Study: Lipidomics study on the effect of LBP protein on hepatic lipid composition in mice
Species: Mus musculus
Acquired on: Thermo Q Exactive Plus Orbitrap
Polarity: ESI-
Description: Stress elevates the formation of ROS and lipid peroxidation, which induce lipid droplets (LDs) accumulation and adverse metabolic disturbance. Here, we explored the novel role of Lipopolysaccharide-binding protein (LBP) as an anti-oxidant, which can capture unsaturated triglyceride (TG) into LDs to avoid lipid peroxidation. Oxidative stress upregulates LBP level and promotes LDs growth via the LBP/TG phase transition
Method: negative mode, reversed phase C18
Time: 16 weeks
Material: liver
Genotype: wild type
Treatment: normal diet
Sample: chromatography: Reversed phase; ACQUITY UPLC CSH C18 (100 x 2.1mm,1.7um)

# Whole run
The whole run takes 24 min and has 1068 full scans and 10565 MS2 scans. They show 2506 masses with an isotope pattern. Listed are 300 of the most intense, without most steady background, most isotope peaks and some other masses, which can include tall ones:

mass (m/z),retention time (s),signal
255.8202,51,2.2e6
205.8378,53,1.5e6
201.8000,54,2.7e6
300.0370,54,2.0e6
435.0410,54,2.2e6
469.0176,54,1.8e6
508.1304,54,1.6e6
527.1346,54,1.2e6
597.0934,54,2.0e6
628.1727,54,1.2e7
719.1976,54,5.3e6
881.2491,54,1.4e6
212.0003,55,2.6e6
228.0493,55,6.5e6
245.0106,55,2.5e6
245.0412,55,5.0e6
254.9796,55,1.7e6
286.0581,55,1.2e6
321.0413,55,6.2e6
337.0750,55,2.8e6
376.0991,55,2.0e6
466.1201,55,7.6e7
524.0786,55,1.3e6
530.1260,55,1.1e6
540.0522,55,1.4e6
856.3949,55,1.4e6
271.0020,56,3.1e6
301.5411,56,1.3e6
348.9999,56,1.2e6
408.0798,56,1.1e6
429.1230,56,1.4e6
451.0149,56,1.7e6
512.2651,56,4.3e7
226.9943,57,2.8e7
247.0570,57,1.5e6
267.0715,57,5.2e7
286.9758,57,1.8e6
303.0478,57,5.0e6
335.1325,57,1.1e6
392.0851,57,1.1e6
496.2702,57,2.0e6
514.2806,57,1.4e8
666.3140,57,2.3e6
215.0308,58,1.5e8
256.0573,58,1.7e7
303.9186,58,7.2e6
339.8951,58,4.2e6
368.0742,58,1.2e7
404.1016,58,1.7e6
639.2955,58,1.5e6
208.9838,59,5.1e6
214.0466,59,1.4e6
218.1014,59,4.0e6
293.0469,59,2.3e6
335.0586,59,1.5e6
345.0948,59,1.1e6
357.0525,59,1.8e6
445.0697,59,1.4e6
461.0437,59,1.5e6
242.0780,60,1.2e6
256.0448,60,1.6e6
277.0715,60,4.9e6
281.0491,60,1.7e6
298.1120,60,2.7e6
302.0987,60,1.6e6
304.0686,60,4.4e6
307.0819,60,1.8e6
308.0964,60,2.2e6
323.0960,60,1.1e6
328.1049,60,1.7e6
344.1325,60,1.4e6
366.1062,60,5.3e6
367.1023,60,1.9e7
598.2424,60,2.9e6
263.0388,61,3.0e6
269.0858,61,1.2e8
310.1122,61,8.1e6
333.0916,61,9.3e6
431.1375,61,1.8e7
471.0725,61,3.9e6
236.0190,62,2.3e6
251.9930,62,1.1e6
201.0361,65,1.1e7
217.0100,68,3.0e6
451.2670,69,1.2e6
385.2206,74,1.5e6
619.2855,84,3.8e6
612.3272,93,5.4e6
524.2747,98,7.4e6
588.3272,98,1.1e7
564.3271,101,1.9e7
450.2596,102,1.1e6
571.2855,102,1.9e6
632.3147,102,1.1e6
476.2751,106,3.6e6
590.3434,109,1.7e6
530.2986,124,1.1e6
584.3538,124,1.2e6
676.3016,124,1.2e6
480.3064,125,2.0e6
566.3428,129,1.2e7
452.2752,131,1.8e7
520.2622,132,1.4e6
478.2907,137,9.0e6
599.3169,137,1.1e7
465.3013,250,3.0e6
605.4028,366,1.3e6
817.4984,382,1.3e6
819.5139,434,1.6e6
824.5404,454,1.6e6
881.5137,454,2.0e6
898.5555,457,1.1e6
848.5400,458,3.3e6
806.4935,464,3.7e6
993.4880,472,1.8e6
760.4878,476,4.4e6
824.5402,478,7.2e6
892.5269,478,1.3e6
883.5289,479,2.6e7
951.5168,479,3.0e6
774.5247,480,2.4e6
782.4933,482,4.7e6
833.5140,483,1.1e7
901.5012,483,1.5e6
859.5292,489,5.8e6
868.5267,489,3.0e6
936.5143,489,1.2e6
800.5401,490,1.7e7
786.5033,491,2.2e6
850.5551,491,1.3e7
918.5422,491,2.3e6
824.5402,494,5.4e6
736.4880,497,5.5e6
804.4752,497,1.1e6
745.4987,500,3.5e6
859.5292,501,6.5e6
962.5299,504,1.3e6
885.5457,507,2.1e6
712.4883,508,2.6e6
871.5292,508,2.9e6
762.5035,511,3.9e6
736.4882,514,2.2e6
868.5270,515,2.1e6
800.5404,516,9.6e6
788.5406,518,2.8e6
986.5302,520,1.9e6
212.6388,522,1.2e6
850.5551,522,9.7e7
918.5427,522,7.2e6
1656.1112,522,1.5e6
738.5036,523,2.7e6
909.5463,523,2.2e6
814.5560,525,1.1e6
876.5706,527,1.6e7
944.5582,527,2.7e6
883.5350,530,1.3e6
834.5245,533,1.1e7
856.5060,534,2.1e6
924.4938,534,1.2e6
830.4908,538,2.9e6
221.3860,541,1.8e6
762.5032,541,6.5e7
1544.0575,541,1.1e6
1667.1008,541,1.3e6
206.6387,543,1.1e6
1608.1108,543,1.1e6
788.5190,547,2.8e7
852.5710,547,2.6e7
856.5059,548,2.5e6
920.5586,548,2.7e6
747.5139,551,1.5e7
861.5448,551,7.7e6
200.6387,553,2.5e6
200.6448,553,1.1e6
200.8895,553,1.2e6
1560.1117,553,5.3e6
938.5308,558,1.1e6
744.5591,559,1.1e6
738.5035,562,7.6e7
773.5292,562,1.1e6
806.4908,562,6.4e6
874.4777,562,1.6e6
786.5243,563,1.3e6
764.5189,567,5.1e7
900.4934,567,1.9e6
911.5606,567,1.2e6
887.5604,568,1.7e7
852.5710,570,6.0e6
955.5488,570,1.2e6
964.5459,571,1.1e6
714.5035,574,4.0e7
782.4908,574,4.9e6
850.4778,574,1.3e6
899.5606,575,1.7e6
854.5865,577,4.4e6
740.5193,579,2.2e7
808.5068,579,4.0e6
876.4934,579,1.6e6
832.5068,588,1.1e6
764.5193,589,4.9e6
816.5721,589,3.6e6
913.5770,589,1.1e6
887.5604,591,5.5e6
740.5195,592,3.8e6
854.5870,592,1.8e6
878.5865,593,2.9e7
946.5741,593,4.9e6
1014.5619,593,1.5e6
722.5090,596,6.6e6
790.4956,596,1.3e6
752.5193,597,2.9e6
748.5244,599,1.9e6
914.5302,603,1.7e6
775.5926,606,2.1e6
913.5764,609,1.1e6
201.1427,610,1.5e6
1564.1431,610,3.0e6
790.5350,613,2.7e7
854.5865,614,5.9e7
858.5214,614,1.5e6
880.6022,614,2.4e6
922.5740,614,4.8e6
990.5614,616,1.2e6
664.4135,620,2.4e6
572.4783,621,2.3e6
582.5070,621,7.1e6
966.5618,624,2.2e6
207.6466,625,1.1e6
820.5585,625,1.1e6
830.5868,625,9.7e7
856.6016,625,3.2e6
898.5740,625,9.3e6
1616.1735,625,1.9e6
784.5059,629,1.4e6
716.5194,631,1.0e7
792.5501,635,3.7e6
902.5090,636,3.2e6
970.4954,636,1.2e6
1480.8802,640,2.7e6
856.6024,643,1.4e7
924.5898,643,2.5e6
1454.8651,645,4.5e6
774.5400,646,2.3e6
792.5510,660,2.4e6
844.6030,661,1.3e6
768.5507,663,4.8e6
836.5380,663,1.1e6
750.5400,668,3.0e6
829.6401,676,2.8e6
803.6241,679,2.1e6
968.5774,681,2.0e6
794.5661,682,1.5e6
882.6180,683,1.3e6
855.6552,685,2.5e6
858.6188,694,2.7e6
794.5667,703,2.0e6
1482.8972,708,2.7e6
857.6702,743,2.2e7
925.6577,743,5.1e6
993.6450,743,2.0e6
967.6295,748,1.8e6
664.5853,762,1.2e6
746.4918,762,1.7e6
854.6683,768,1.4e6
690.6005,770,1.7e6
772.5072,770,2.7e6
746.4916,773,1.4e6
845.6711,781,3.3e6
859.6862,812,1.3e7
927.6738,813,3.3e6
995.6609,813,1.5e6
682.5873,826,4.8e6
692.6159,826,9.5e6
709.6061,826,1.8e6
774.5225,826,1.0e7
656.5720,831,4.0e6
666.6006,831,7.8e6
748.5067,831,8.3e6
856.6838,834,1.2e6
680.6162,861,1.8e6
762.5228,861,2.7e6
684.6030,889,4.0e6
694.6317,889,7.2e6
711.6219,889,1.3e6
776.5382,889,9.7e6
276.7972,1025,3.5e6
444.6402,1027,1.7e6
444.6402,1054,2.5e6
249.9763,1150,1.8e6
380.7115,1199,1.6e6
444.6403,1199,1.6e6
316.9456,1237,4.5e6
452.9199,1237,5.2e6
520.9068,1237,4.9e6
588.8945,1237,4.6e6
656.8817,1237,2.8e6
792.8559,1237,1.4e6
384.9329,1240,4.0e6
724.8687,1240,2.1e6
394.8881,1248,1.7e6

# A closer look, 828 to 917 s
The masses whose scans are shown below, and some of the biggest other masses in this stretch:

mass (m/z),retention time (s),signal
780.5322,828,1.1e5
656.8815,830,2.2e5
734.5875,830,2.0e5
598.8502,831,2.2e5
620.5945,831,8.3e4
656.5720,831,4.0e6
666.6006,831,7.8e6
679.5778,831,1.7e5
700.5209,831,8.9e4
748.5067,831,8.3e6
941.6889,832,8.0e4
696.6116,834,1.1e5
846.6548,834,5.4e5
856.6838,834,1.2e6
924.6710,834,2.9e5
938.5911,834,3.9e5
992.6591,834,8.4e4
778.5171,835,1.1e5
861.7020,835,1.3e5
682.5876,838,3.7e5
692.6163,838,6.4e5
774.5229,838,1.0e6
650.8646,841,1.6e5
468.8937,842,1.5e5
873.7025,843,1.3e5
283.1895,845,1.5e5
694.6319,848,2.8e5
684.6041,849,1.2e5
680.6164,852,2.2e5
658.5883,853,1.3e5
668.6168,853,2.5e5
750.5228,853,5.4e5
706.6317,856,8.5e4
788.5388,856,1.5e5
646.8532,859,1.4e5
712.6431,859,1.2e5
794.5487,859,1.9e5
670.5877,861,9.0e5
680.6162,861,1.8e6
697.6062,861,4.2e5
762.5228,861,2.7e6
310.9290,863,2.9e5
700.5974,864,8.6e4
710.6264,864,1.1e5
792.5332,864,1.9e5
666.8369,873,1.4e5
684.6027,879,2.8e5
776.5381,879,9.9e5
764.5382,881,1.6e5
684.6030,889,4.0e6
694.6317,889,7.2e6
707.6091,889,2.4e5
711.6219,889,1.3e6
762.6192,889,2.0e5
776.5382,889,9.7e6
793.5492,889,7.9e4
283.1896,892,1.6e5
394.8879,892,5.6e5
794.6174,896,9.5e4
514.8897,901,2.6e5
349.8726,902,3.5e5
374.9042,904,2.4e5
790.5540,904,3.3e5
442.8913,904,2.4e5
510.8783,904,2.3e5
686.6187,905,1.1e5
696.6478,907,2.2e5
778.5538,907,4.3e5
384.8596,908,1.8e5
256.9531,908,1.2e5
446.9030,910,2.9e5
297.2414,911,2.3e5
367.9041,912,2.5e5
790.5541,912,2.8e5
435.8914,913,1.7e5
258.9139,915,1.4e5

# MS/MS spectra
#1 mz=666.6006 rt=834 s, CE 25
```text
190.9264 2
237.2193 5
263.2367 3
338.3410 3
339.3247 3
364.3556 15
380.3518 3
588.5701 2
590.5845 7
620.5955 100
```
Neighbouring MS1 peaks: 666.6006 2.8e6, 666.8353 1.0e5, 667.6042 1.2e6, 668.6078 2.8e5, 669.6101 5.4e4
The ion is C41H80NO5-. Confidence 1.00. Class: Sphingolipids.
Assigned peaks: m/z 620.5955 C40H78NO3- loss of CH2O2 | m/z 590.5845 C39H76NO2- loss of C2H4O3 | m/z 364.3556 C24H46NO-

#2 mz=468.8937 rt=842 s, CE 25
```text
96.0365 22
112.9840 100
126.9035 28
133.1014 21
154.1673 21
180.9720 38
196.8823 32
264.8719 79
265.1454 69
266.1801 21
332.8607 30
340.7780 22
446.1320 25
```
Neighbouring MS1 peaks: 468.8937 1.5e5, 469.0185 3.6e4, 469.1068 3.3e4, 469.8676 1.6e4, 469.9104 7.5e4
Reads as inorganic or metal-containing ion. Confidence 0.80.

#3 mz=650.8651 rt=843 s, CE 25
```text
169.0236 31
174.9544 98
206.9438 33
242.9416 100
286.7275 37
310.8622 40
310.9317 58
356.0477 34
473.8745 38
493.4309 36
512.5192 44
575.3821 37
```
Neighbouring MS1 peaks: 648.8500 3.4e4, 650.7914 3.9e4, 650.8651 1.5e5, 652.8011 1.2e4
Reads as inorganic or metal-containing ion. Confidence 0.65.

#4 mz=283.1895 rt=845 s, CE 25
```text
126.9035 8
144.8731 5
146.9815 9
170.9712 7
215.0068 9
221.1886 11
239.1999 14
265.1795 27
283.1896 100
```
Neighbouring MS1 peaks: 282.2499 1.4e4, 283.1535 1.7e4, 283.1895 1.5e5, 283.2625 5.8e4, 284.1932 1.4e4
Best ion formula, uncertain: C16H27O4-. Confidence 0.89.
Assigned peaks: m/z 283.1896 precursor | m/z 265.1795 C16H25O3- loss of H2O | m/z 239.1999 C15H27O2- loss of CO2 | m/z 221.1886 C15H25O- loss of CH2O3

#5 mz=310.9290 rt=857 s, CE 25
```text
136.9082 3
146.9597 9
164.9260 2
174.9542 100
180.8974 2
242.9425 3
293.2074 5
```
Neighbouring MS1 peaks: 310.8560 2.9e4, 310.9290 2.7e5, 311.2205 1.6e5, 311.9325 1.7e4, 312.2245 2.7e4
Reads as inorganic or metal-containing ion. Confidence 0.80.

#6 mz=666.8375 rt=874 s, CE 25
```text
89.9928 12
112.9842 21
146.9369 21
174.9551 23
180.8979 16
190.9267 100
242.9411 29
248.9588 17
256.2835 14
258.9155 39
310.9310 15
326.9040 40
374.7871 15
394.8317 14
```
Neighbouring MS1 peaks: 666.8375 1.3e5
Reads as inorganic or metal-containing ion. Confidence 0.80.

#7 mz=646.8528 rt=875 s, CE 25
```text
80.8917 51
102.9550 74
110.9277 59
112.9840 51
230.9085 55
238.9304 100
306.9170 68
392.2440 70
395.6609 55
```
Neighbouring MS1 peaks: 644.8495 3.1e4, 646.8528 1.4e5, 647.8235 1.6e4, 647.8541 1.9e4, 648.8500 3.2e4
Reads as inorganic or metal-containing ion. Confidence 0.65.

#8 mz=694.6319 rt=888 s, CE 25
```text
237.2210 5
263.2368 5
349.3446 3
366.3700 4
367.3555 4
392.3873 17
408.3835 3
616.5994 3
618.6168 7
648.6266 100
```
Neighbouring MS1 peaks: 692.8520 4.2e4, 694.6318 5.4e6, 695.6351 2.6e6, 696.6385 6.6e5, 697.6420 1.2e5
The ion is C43H84NO5-. Confidence 1.00.
Assigned peaks: m/z 648.6266 C42H82NO3- loss of CH2O2 | m/z 392.3873 C26H50NO- | m/z 263.2368 C18H31O- | m/z 237.2210 C16H29O-

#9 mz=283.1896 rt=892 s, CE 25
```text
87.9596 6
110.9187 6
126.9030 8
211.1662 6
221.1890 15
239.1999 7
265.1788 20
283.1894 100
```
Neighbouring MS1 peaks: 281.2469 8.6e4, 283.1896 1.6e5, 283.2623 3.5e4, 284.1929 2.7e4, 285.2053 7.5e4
Best ion formula, uncertain: C16H27O4-. Confidence 0.89.
Assigned peaks: m/z 283.1894 precursor | m/z 265.1788 C16H25O3- loss of H2O | m/z 239.1999 C15H27O2- loss of CO2 | m/z 221.1890 C15H25O- loss of CH2O3

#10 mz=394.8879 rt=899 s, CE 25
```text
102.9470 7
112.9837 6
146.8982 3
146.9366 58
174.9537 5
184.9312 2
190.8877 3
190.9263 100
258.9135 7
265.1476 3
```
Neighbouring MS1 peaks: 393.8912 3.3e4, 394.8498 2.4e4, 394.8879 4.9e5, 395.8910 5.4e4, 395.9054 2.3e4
Reads as inorganic or metal-containing ion. Confidence 0.80.

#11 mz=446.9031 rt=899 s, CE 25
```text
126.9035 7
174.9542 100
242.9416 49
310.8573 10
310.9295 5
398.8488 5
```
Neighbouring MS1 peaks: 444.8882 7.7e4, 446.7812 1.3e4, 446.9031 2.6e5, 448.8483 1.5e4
Reads as inorganic or metal-containing ion. Confidence 0.80.

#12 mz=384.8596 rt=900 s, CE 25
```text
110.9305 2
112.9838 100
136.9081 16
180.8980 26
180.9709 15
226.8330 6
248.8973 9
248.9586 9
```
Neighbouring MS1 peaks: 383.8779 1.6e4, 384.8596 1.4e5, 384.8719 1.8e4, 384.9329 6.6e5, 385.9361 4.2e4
Reads as inorganic or metal-containing ion. Confidence 0.80. The spectrum may be mixed.

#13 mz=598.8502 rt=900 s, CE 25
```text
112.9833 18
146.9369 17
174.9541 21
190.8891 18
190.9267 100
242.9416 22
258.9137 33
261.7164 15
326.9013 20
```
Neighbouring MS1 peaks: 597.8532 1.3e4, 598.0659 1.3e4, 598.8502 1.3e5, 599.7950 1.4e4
Reads as inorganic or metal-containing ion. Confidence 0.80.

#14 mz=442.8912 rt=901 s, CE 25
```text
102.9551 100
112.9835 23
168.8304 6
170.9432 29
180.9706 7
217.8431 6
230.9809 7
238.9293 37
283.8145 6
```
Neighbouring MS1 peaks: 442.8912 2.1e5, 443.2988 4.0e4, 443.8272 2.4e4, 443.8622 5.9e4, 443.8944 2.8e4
Reads as inorganic or metal-containing ion. Confidence 0.80.

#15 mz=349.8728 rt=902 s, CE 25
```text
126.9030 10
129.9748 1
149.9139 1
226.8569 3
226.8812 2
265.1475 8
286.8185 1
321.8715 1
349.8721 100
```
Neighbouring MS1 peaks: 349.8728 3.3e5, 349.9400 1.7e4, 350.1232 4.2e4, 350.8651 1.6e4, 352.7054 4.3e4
Reads as inorganic or metal-containing ion. This scan alone may not settle the call. Confidence 0.78.

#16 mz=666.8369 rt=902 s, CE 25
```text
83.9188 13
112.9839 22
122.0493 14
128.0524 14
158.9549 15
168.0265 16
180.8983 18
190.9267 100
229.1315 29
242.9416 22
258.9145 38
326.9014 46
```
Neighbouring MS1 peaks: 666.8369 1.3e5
Reads as inorganic or metal-containing ion. Confidence 0.65.

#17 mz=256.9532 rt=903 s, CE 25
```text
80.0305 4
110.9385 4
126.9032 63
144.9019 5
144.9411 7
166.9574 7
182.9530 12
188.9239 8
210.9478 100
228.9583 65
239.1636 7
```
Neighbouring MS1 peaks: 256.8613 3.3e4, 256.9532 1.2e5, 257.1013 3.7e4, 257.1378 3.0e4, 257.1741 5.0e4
Reads as inorganic or metal-containing ion. Confidence 0.80. The spectrum may be mixed.

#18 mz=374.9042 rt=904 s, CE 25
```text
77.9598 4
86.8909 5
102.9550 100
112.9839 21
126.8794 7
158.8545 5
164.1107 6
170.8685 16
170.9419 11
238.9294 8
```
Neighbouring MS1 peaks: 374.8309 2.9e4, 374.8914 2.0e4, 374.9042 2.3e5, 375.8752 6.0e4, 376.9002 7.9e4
Reads as salt cluster ion (C5H5O10ClNa5-). This scan alone may not settle the call. Confidence 0.95.

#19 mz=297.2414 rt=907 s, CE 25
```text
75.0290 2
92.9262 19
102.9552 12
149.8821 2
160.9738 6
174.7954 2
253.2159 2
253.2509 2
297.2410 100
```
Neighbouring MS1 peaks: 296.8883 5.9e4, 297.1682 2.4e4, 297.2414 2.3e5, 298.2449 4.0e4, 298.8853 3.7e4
Reads as inorganic or metal-containing ion. Confidence 0.80.

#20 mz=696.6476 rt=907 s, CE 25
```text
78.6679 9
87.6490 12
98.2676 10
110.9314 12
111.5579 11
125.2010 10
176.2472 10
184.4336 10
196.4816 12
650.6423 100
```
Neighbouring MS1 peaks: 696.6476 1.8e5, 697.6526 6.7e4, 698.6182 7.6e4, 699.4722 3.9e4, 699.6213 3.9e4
The ion is C43H86NO5-. Confidence 0.98. Class: Sphingolipids. This scan alone may not settle the call.
Assigned peaks: m/z 650.6423 C42H84NO3- loss of CH2O2

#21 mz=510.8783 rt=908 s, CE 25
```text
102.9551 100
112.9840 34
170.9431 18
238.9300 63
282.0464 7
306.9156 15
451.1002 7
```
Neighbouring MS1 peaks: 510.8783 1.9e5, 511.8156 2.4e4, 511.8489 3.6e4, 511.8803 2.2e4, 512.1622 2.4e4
Reads as inorganic or metal-containing ion. Confidence 0.80.

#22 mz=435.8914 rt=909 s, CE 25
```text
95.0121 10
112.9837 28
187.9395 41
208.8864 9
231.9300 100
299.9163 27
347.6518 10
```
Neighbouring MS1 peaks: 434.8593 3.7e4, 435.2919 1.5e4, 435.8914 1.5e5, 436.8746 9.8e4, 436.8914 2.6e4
Reads as inorganic or metal-containing ion. Confidence 0.80.

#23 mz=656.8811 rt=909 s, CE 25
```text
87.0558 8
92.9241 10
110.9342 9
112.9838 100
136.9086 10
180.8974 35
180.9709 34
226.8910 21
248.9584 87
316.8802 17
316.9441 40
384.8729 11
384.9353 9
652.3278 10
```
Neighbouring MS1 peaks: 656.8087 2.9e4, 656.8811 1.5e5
Reads as inorganic or metal-containing ion. Confidence 0.80.

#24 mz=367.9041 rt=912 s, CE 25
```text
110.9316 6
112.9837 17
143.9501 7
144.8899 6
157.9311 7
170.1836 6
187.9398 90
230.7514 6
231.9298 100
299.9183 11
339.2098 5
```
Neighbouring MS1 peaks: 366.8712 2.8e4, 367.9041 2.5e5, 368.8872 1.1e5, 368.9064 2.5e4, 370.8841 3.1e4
Reads as inorganic or metal-containing ion. Confidence 0.80.

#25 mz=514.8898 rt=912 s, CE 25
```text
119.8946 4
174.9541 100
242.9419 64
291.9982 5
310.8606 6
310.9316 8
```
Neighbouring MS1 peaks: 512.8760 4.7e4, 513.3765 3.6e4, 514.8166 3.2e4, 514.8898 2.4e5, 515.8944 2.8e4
Reads as inorganic or metal-containing ion. Confidence 0.80.

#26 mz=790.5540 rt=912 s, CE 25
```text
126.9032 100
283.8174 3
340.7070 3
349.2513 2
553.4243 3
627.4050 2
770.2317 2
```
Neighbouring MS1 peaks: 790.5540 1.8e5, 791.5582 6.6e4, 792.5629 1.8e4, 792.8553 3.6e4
Best ion formula, uncertain: C42H81NO10P-. Much of the strong signal is not assigned to this ion.

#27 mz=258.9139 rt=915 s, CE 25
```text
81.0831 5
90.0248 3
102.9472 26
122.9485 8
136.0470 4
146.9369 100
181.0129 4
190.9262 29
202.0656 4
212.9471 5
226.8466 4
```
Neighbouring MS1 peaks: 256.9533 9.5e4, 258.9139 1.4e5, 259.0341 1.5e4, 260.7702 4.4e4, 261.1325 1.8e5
Reads as inorganic or metal-containing ion. Confidence 0.80.

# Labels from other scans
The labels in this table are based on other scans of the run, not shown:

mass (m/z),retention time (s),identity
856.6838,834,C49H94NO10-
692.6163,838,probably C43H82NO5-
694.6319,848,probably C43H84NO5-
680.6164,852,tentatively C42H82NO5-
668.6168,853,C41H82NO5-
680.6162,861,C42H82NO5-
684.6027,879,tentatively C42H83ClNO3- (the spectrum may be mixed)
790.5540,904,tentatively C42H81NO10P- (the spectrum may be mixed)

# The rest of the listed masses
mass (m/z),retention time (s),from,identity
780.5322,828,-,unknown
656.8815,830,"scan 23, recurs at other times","probably an inorganic or metal-containing ion (perhaps background, or a peak's tail)"
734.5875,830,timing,probably [M+HCOO+HCOONa]- of the molecule that gives 666.6006 (C40H79NO3)
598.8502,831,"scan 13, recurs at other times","probably an inorganic or metal-containing ion (perhaps background, or a peak's tail)"
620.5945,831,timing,probably [M-H]- of the molecule that gives 666.6006 (C40H79NO3)
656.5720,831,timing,probably [M+Cl]- of the molecule that gives 666.6006 (C40H79NO3)
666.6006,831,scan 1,"C41H80NO5-, which with 620.5945, 656.5720 and 734.5875 fits [M+HCOO]- of C40H79NO3"
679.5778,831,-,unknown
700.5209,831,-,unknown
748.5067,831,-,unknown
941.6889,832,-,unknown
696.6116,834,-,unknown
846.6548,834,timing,probably [M+Cl]- of the molecule that gives 856.6838 (C48H93NO8)
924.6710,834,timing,probably [M+HCOO+HCOONa]- of the molecule that gives 856.6838 (C48H93NO8)
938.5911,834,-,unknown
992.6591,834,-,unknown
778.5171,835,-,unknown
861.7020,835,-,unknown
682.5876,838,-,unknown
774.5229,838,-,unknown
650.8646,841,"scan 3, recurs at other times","probably an inorganic or metal-containing ion (perhaps background, or a peak's tail)"
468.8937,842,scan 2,probably an inorganic or metal-containing ion
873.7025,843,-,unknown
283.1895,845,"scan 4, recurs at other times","tentatively C16H27O4- (perhaps background, or a peak's tail)"
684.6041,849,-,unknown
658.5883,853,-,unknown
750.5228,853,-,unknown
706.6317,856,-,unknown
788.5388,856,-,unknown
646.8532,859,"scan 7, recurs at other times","probably an inorganic or metal-containing ion (perhaps background, or a peak's tail)"
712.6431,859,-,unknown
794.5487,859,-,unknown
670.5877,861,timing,probably [M+Cl]- of the molecule that gives 680.6162 (C41H81NO3)
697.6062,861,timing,probably [M+NO3]- of the molecule that gives 680.6162 (C41H81NO3)
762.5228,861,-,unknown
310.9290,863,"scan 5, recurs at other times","probably an inorganic or metal-containing ion (perhaps background, or a peak's tail)"
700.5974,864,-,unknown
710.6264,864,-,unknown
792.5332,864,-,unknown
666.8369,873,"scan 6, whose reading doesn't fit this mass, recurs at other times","unknown (perhaps background, or a peak's tail)"
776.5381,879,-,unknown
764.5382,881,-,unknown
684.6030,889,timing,probably [M+Cl]- of the molecule that gives 694.6317 (C42H83NO3)
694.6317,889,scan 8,"C43H84NO5-, which with 684.6030, 711.6219 and 762.6192 fits [M+HCOO]- of C42H83NO3"
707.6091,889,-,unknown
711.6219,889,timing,probably [M+NO3]- of the molecule that gives 694.6317 (C42H83NO3)
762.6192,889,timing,probably [M+HCOO+HCOONa]- of the molecule that gives 694.6317 (C42H83NO3)
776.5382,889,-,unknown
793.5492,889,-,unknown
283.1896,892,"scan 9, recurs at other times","tentatively C16H27O4- (perhaps background, or a peak's tail)"
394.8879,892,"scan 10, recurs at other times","probably an inorganic or metal-containing ion (perhaps background, or a peak's tail)"
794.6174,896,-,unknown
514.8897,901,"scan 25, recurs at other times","probably an inorganic or metal-containing ion (perhaps background, or a peak's tail)"
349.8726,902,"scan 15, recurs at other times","probably an inorganic or metal-containing ion (perhaps background, or a peak's tail)"
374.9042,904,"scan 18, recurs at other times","probably a salt cluster ion (perhaps background, or a peak's tail)"
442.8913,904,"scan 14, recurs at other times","probably an inorganic or metal-containing ion (perhaps background, or a peak's tail)"
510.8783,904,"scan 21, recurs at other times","probably an inorganic or metal-containing ion (perhaps background, or a peak's tail)"
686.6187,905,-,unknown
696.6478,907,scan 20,probably C43H86NO5-
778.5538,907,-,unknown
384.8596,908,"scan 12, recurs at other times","probably an inorganic or metal-containing ion (perhaps background, or a peak's tail)"
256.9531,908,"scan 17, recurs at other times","probably an inorganic or metal-containing ion (perhaps background, or a peak's tail)"
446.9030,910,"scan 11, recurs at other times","probably an inorganic or metal-containing ion (perhaps background, or a peak's tail)"
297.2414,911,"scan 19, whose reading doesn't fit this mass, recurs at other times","unknown (perhaps background, or a peak's tail)"
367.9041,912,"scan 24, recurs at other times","probably an inorganic or metal-containing ion (perhaps background, or a peak's tail)"
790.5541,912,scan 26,tentatively C42H81NO10P- (the spectrum may be mixed)
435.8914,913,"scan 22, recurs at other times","probably an inorganic or metal-containing ion (perhaps background, or a peak's tail)"
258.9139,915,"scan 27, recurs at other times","probably an inorganic or metal-containing ion (perhaps background, or a peak's tail)"

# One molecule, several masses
- At 831 s, 4 masses probably come from one molecule, C40H79NO3: 666.6006 [M+HCOO]-, 620.5945 [M-H]-, 656.5720 [M+Cl]- and 734.5875 [M+HCOO+HCOONa]-.
- At 834 s, 3 masses probably come from one molecule, C48H93NO8: 856.6838 [M+HCOO]-, 846.6548 [M+Cl]- and 924.6710 [M+HCOO+HCOONa]-.
- At 861 s, 3 masses probably come from one molecule, C41H81NO3: 680.6162 [M+HCOO]-, 670.5877 [M+Cl]- and 697.6062 [M+NO3]-.
- At 889 s, 4 masses probably come from one molecule, C42H83NO3: 694.6317 [M+HCOO]-, 684.6030 [M+Cl]-, 711.6219 [M+NO3]- and 762.6192 [M+HCOO+HCOONa]-.